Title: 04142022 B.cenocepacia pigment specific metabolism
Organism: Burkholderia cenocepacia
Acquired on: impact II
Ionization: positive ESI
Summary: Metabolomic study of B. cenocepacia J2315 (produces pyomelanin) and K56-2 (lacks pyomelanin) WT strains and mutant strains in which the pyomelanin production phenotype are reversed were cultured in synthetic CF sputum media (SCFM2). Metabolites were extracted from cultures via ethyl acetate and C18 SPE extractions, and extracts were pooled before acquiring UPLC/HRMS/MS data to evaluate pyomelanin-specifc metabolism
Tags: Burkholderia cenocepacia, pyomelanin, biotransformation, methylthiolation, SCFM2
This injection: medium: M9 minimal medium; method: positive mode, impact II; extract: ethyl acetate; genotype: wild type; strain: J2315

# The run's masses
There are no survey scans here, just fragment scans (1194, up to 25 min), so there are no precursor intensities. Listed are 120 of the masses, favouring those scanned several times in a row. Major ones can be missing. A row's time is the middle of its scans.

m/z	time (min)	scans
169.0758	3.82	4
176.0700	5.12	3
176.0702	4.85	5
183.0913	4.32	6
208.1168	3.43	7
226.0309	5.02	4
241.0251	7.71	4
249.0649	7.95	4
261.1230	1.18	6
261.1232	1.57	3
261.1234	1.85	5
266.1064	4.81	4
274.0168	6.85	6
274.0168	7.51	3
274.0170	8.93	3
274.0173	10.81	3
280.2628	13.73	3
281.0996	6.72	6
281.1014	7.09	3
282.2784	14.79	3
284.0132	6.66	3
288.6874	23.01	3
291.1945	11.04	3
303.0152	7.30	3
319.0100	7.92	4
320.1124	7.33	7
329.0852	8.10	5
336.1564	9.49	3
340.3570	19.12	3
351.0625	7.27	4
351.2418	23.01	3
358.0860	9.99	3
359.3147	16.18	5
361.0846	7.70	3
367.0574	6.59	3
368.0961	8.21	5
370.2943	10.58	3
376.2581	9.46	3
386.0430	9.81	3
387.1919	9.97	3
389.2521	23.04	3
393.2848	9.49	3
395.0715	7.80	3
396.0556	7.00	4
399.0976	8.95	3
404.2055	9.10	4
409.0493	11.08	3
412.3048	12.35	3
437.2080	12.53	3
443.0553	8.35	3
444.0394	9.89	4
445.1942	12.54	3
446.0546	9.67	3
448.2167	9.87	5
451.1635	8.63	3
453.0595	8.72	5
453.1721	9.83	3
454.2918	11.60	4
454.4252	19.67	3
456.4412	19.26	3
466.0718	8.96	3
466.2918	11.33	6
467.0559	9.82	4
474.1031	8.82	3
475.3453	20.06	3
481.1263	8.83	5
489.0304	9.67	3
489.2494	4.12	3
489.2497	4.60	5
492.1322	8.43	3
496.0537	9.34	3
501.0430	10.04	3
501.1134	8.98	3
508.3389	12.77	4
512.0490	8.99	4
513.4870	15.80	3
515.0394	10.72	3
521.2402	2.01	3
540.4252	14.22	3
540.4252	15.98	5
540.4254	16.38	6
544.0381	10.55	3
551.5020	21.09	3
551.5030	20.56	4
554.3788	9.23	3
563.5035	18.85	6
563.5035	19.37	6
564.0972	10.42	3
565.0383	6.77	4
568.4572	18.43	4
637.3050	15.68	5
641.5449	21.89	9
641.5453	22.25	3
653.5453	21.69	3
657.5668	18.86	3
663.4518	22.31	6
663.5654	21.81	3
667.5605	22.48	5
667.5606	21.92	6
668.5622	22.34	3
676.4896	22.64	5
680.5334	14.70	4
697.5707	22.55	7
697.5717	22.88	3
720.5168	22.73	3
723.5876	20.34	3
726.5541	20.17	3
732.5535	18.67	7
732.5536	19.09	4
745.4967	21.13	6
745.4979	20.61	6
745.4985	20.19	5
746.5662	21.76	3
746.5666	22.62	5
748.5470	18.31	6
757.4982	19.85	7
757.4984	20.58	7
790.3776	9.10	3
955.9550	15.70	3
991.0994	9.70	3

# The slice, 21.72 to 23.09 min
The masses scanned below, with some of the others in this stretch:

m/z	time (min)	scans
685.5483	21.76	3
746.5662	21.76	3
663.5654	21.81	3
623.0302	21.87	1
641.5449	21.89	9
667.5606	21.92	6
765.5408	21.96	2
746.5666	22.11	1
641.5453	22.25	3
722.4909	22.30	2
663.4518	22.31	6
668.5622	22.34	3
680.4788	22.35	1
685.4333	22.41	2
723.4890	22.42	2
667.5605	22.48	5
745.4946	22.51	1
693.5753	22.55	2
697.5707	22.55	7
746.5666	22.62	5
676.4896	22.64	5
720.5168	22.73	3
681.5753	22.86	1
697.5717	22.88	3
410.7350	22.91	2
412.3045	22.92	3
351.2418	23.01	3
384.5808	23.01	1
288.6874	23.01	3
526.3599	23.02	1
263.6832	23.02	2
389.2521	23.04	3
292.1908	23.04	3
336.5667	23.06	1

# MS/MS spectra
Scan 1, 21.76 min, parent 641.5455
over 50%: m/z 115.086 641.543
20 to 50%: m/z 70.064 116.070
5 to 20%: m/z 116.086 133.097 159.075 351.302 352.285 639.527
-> Ion C37H73N2O6+, likely [M+H]+ of C37H72N2O6; structure open. Class: Carboxylic acids and derivatives.
Annotated peaks:
- 70.064 C4H8N+
- 115.086 C5H11N2O+
- 116.070 C5H10NO2+
- 133.097 C5H13N2O2+
- 159.075 C6H11N2O3+
- 352.285 C21H38NO3+
- 641.543 C37H73N2O6+ precursor

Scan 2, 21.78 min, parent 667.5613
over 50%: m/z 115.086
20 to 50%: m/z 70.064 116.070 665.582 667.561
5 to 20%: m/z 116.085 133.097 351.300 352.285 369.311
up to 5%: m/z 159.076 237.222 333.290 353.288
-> Ion C39H75N2O6+, likely [M+H]+ of C39H74N2O6; structure open. Class: Carboxylic acids and derivatives.
Annotated peaks:
- 70.064 C4H8N+
- 115.086 C5H11N2O+
- 116.070 C5H10NO2+
- 133.097 C5H13N2O2+
- 159.076 C6H11N2O3+
- 237.222 C16H29O+
- 333.290 C21H37N2O+
- 351.300 C21H39N2O2+
- 352.285 C21H38NO3+
- 369.311 C21H41N2O3+
- 667.561 C39H75N2O6+ precursor
Candidates for C39H74N2O6 [M+H]+, with the chance of each:
- CCCCCCC=CCCCCCCCC(O)CC(=O)OC(CCCCCCCCCCCCC)CC(=O)NC(CCCN)C(=O)O (in silico), p=11%
- not listed, p=89%

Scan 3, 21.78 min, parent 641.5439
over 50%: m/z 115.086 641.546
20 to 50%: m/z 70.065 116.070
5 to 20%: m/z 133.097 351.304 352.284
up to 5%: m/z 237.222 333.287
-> Ion C37H73N2O6+, likely [M+H]+ of C37H72N2O6; structure open. Class: Carboxylic acids and derivatives.
Annotated peaks:
- 70.065 C4H8N+
- 115.086 C5H11N2O+
- 116.070 C5H10NO2+
- 133.097 C5H13N2O2+
- 237.222 C16H29O+
- 351.304 C26H39+
- 352.284 C21H38NO3+
- 641.546 C37H73N2O6+ precursor

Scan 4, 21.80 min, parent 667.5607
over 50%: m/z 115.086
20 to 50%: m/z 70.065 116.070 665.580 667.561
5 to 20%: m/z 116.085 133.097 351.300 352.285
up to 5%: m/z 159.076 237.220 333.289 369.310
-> Ion C39H75N2O6+, likely [M+H]+ of C39H74N2O6; structure open. Class: Carboxylic acids and derivatives.
Annotated peaks:
- 70.065 C4H8N+
- 115.086 C5H11N2O+
- 116.070 C5H10NO2+
- 133.097 C5H13N2O2+
- 159.076 C6H11N2O3+
- 237.220 C16H29O+
- 333.289 C21H37N2O+
- 351.300 C21H39N2O2+
- 352.285 C21H38NO3+
- 369.310 C21H41N2O3+
- 667.561 C39H75N2O6+ precursor
Candidates for C39H74N2O6 [M+H]+, with the chance of each:
- CCCCCCC=CCCCCCCCC(O)CC(=O)OC(CCCCCCCCCCCCC)CC(=O)NC(CCCN)C(=O)O (in silico), p=11%
- not listed, p=89%

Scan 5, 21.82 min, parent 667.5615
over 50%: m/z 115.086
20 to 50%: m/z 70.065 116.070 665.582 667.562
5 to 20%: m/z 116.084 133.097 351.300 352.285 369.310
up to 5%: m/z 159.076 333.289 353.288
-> Ion C39H75N2O6+, likely [M+H]+ of C39H74N2O6; structure open. Class: Carboxylic acids and derivatives.
Annotated peaks:
- 70.065 C4H8N+
- 115.086 C5H11N2O+
- 116.070 C5H10NO2+
- 133.097 C5H13N2O2+
- 159.076 C6H11N2O3+
- 333.289 C21H37N2O+
- 351.300 C21H39N2O2+
- 352.285 C21H38NO3+
- 369.310 C21H41N2O3+
- 667.562 C39H75N2O6+ precursor
Candidates for C39H74N2O6 [M+H]+, with the chance of each:
- CCCCCCC=CCCCCCCCC(O)CC(=O)OC(CCCCCCCCCCCCC)CC(=O)NC(CCCN)C(=O)O (in silico), p=11%
- not listed, p=89%

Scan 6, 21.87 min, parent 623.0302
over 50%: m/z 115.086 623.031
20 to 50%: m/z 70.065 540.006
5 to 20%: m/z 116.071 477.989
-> Low-mass fragments fit 116.071 C5H10NO2+, 115.086 C5H11N2O+, 70.065 C4H8N+. Possible markers: 70.065 (proline immonium). No confident formula. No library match.

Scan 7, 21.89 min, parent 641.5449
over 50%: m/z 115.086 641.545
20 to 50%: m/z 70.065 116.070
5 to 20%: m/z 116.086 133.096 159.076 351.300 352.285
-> Ion C37H73N2O6+, likely [M+H]+ of C37H72N2O6; structure open. Class: Carboxylic acids and derivatives.
Annotated peaks:
- 70.065 C4H8N+
- 115.086 C5H11N2O+
- 116.070 C5H10NO2+
- 133.096 C5H13N2O2+
- 159.076 C6H11N2O3+
- 351.300 C21H39N2O2+
- 352.285 C21H38NO3+
- 641.545 C37H73N2O6+ precursor

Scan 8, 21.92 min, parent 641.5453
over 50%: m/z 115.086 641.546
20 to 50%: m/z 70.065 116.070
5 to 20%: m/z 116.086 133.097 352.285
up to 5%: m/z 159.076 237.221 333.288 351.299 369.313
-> Ion C37H73N2O6+, likely [M+H]+ of C37H72N2O6; structure open. Class: Carboxylic acids and derivatives.
Annotated peaks:
- 70.065 C4H8N+
- 115.086 C5H11N2O+
- 116.070 C5H10NO2+
- 133.097 C5H13N2O2+
- 159.076 C6H11N2O3+
- 237.221 C16H29O+
- 333.288 C21H37N2O+
- 351.299 C21H39N2O2+
- 352.285 C21H38NO3+
- 641.546 C37H73N2O6+ precursor

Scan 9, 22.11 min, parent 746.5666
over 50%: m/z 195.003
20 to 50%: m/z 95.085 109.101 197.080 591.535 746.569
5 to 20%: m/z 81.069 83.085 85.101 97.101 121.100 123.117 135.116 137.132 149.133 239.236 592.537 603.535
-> Ion formula probably C41H81NO8P+.
Annotated peaks:
- 81.069 C6H9+
- 83.085 C6H11+
- 85.101 C6H13+
- 95.085 C7H11+
- 97.101 C7H13+
- 109.101 C8H13+
- 121.100 C9H13+
- 123.117 C9H15+
- 135.116 C10H15+
- 137.132 C10H17+
- 149.133 C11H17+
- 197.080 C10H13O4+
- 239.236 C16H31O+
- 591.535 C38H71O4+
- 603.535 C39H71O4+
- 746.569 C41H81NO8P+ precursor

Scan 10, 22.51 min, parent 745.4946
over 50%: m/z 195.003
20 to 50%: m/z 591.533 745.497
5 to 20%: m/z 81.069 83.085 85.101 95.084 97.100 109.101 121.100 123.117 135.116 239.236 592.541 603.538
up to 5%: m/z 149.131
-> Ion C38H75NaO10P+, likely [M+Na]+ of C38H75O10P; structure open. Class: Glycerophospholipids.
Annotated peaks:
- 81.069 C6H9+
- 83.085 C6H11+
- 85.101 C6H13+
- 95.084 C7H11+
- 97.100 C7H13+
- 109.101 C8H13+
- 121.100 C9H13+
- 123.117 C9H15+
- 135.116 C10H15+
- 149.131 C11H17+
- 195.003 C3H9NaO6P+
- 239.236 C16H31O+
- 591.533 C36H72NaO4+
- 745.497 C38H75NaO10P+ precursor

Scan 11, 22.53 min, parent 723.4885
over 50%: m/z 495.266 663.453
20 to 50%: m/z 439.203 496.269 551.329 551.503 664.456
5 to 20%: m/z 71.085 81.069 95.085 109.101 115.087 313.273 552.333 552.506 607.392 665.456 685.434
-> Low-mass fragments fit 115.087 C5H11N2O+, 109.101 C8H13+, 95.085 C7H11+, 71.085 C5H11+. No confident formula. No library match.

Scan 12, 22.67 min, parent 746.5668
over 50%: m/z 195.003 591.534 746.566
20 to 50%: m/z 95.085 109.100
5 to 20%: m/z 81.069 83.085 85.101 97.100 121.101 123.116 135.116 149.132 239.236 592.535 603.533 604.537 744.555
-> Ion formula probably C41H81NO8P+.
Annotated peaks:
- 81.069 C6H9+
- 83.085 C6H11+
- 85.101 C6H13+
- 95.085 C7H11+
- 97.100 C7H13+
- 109.100 C8H13+
- 121.101 C9H13+
- 123.116 C9H15+
- 135.116 C10H15+
- 149.132 C11H17+
- 239.236 C16H31O+
- 591.534 C38H71O4+
- 603.533 C39H71O4+
- 746.566 C41H81NO8P+ precursor

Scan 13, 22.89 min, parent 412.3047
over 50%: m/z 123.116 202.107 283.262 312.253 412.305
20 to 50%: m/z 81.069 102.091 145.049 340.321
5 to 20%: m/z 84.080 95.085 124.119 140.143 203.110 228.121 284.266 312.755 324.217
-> Ion formula probably C23H42NO5+.
Annotated peaks:
- 81.069 C6H9+
- 84.080 C5H10N+
- 95.085 C7H11+
- 102.091 C5H12NO+
- 123.116 C9H15+
- 140.143 C9H18N+
- 145.049 C6H9O4+
- 202.107 C9H16NO4+
- 228.121 C11H18NO4+
- 283.262 C18H35O2+
- 312.253 C18H34NO3+
- 324.217 C18H30NO4+ loss of C5H12O
- 340.321 C21H42NO2+ loss of C2O3
- 412.305 C23H42NO5+ precursor

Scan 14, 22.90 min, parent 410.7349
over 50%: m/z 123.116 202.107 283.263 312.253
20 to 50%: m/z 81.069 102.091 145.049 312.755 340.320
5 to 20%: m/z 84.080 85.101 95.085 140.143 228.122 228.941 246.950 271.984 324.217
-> Low-mass fragments fit 140.143 C9H18N+, 123.116 C9H15+, 95.085 C7H11+, 85.101 C6H13+, 84.080 C5H10N+, 81.069 C6H9+. No confident formula. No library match.

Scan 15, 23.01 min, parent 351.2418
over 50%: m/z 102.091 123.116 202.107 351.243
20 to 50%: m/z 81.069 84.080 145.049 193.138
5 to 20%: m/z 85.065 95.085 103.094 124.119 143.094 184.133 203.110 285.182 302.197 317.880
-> Low-mass fragments fit 123.116 C9H15+, 95.085 C7H11+, 84.080 C5H10N+, 81.069 C6H9+. Possible markers: 84.080 (lysine or pipecolate immonium). No confident formula. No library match.

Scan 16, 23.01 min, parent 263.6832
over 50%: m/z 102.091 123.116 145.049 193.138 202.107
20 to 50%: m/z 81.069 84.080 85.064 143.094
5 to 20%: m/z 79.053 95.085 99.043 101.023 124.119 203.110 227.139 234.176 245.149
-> No confident formula. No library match.

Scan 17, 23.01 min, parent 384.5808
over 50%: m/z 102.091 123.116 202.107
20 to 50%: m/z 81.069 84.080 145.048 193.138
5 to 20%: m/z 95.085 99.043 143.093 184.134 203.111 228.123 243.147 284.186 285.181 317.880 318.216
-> Low-mass fragments fit 123.116 C9H15+, 95.085 C7H11+, 84.080 C5H10N+, 81.069 C6H9+. Possible markers: 84.080 (lysine or pipecolate immonium). No confident formula. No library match.

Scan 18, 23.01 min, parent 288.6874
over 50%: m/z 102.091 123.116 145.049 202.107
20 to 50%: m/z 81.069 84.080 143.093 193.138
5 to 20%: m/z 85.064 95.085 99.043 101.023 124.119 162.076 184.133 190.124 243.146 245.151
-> Low-mass fragments fit 84.080 C5H10N+, 81.069 C6H9+. Possible markers: 84.080 (lysine or pipecolate immonium). No confident formula. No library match.

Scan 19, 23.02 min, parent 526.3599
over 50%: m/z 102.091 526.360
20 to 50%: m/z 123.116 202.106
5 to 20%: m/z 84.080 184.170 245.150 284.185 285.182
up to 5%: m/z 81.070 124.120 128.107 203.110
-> Low-mass fragments fit 123.116 C9H15+, 84.080 C5H10N+, 81.070 C6H9+. Possible markers: 84.080 (lysine or pipecolate immonium). No confident formula. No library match.

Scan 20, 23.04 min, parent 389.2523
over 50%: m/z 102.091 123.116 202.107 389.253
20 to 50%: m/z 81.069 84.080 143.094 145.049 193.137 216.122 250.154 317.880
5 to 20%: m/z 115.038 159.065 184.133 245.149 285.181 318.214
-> Low-mass fragments fit 123.116 C9H15+, 115.038 C5H7O3+, 84.080 C5H10N+, 81.069 C6H9+. Possible markers: 84.080 (lysine or pipecolate immonium). No confident formula. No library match.

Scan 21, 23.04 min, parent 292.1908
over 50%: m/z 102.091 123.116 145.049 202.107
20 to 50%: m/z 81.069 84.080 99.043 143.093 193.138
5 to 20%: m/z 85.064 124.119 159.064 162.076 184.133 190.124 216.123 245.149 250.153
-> Low-mass fragments fit 123.116 C9H15+, 84.080 C5H10N+, 81.069 C6H9+. Possible markers: 84.080 (lysine or pipecolate immonium). No confident formula. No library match.

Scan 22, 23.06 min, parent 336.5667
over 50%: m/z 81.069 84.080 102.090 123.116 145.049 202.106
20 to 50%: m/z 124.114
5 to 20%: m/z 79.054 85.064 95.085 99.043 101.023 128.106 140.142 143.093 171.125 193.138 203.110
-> Low-mass fragments fit 123.116 C9H15+, 101.023 C4H5O3+, 95.085 C7H11+, 84.080 C5H10N+, 81.069 C6H9+, 79.054 C6H7+. Possible markers: 84.080 (lysine or pipecolate immonium). No confident formula. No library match.

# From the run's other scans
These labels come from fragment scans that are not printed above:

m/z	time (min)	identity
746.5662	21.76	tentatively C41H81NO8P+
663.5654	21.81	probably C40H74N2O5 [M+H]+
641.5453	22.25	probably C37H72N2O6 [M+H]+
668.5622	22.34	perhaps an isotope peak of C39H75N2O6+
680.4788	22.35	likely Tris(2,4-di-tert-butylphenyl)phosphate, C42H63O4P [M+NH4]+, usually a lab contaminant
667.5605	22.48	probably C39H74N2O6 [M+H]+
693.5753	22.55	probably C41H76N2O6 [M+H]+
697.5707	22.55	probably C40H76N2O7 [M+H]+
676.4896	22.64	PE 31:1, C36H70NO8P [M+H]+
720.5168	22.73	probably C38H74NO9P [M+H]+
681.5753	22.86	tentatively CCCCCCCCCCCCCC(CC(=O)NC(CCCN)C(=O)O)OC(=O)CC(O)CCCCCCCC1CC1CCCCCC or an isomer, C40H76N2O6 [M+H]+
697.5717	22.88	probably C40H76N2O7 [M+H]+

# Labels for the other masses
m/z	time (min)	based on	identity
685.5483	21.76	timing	probably [M+Na]+ of the molecule that gives 663.5654 (C40H74N2O5)
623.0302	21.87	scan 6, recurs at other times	unknown (perhaps background, or a peak's tail)
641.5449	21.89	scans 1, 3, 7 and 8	probably C37H72N2O6 [M+H]+
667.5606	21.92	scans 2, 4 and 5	probably C39H74N2O6 [M+H]+
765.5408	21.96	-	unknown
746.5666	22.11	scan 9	tentatively C41H81NO8P+
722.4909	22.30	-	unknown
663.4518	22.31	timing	probably [M+H]+ of the molecule that gives 680.4788 (likely Tris(2,4-di-tert-butylphenyl)phosphate), usually a lab contaminant
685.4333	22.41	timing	probably [M+Na]+ of the molecule that gives 680.4788 (likely Tris(2,4-di-tert-butylphenyl)phosphate), usually a lab contaminant
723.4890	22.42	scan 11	unknown
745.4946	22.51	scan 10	probably C38H75O10P [M+Na]+
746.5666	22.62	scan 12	tentatively C41H81NO8P+
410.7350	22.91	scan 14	unknown
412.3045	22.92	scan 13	tentatively C23H42NO5+
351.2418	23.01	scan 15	unknown
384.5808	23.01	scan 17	unknown
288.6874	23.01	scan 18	unknown
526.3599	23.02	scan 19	unknown
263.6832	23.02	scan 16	unknown
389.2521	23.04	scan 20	unknown
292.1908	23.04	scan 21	unknown
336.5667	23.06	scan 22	unknown

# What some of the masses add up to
- At 21.81 min, 2 masses probably come from one molecule, C40H74N2O5: 663.5654 [M+H]+ and 685.5483 [M+Na]+.
- At 22.35 min, 3 masses probably come from one molecule, likely Tris(2,4-di-tert-butylphenyl)phosphate (C42H63O4P), usually a lab contaminant: 680.4788 [M+NH4]+, 663.4518 [M+H]+ and 685.4333 [M+Na]+.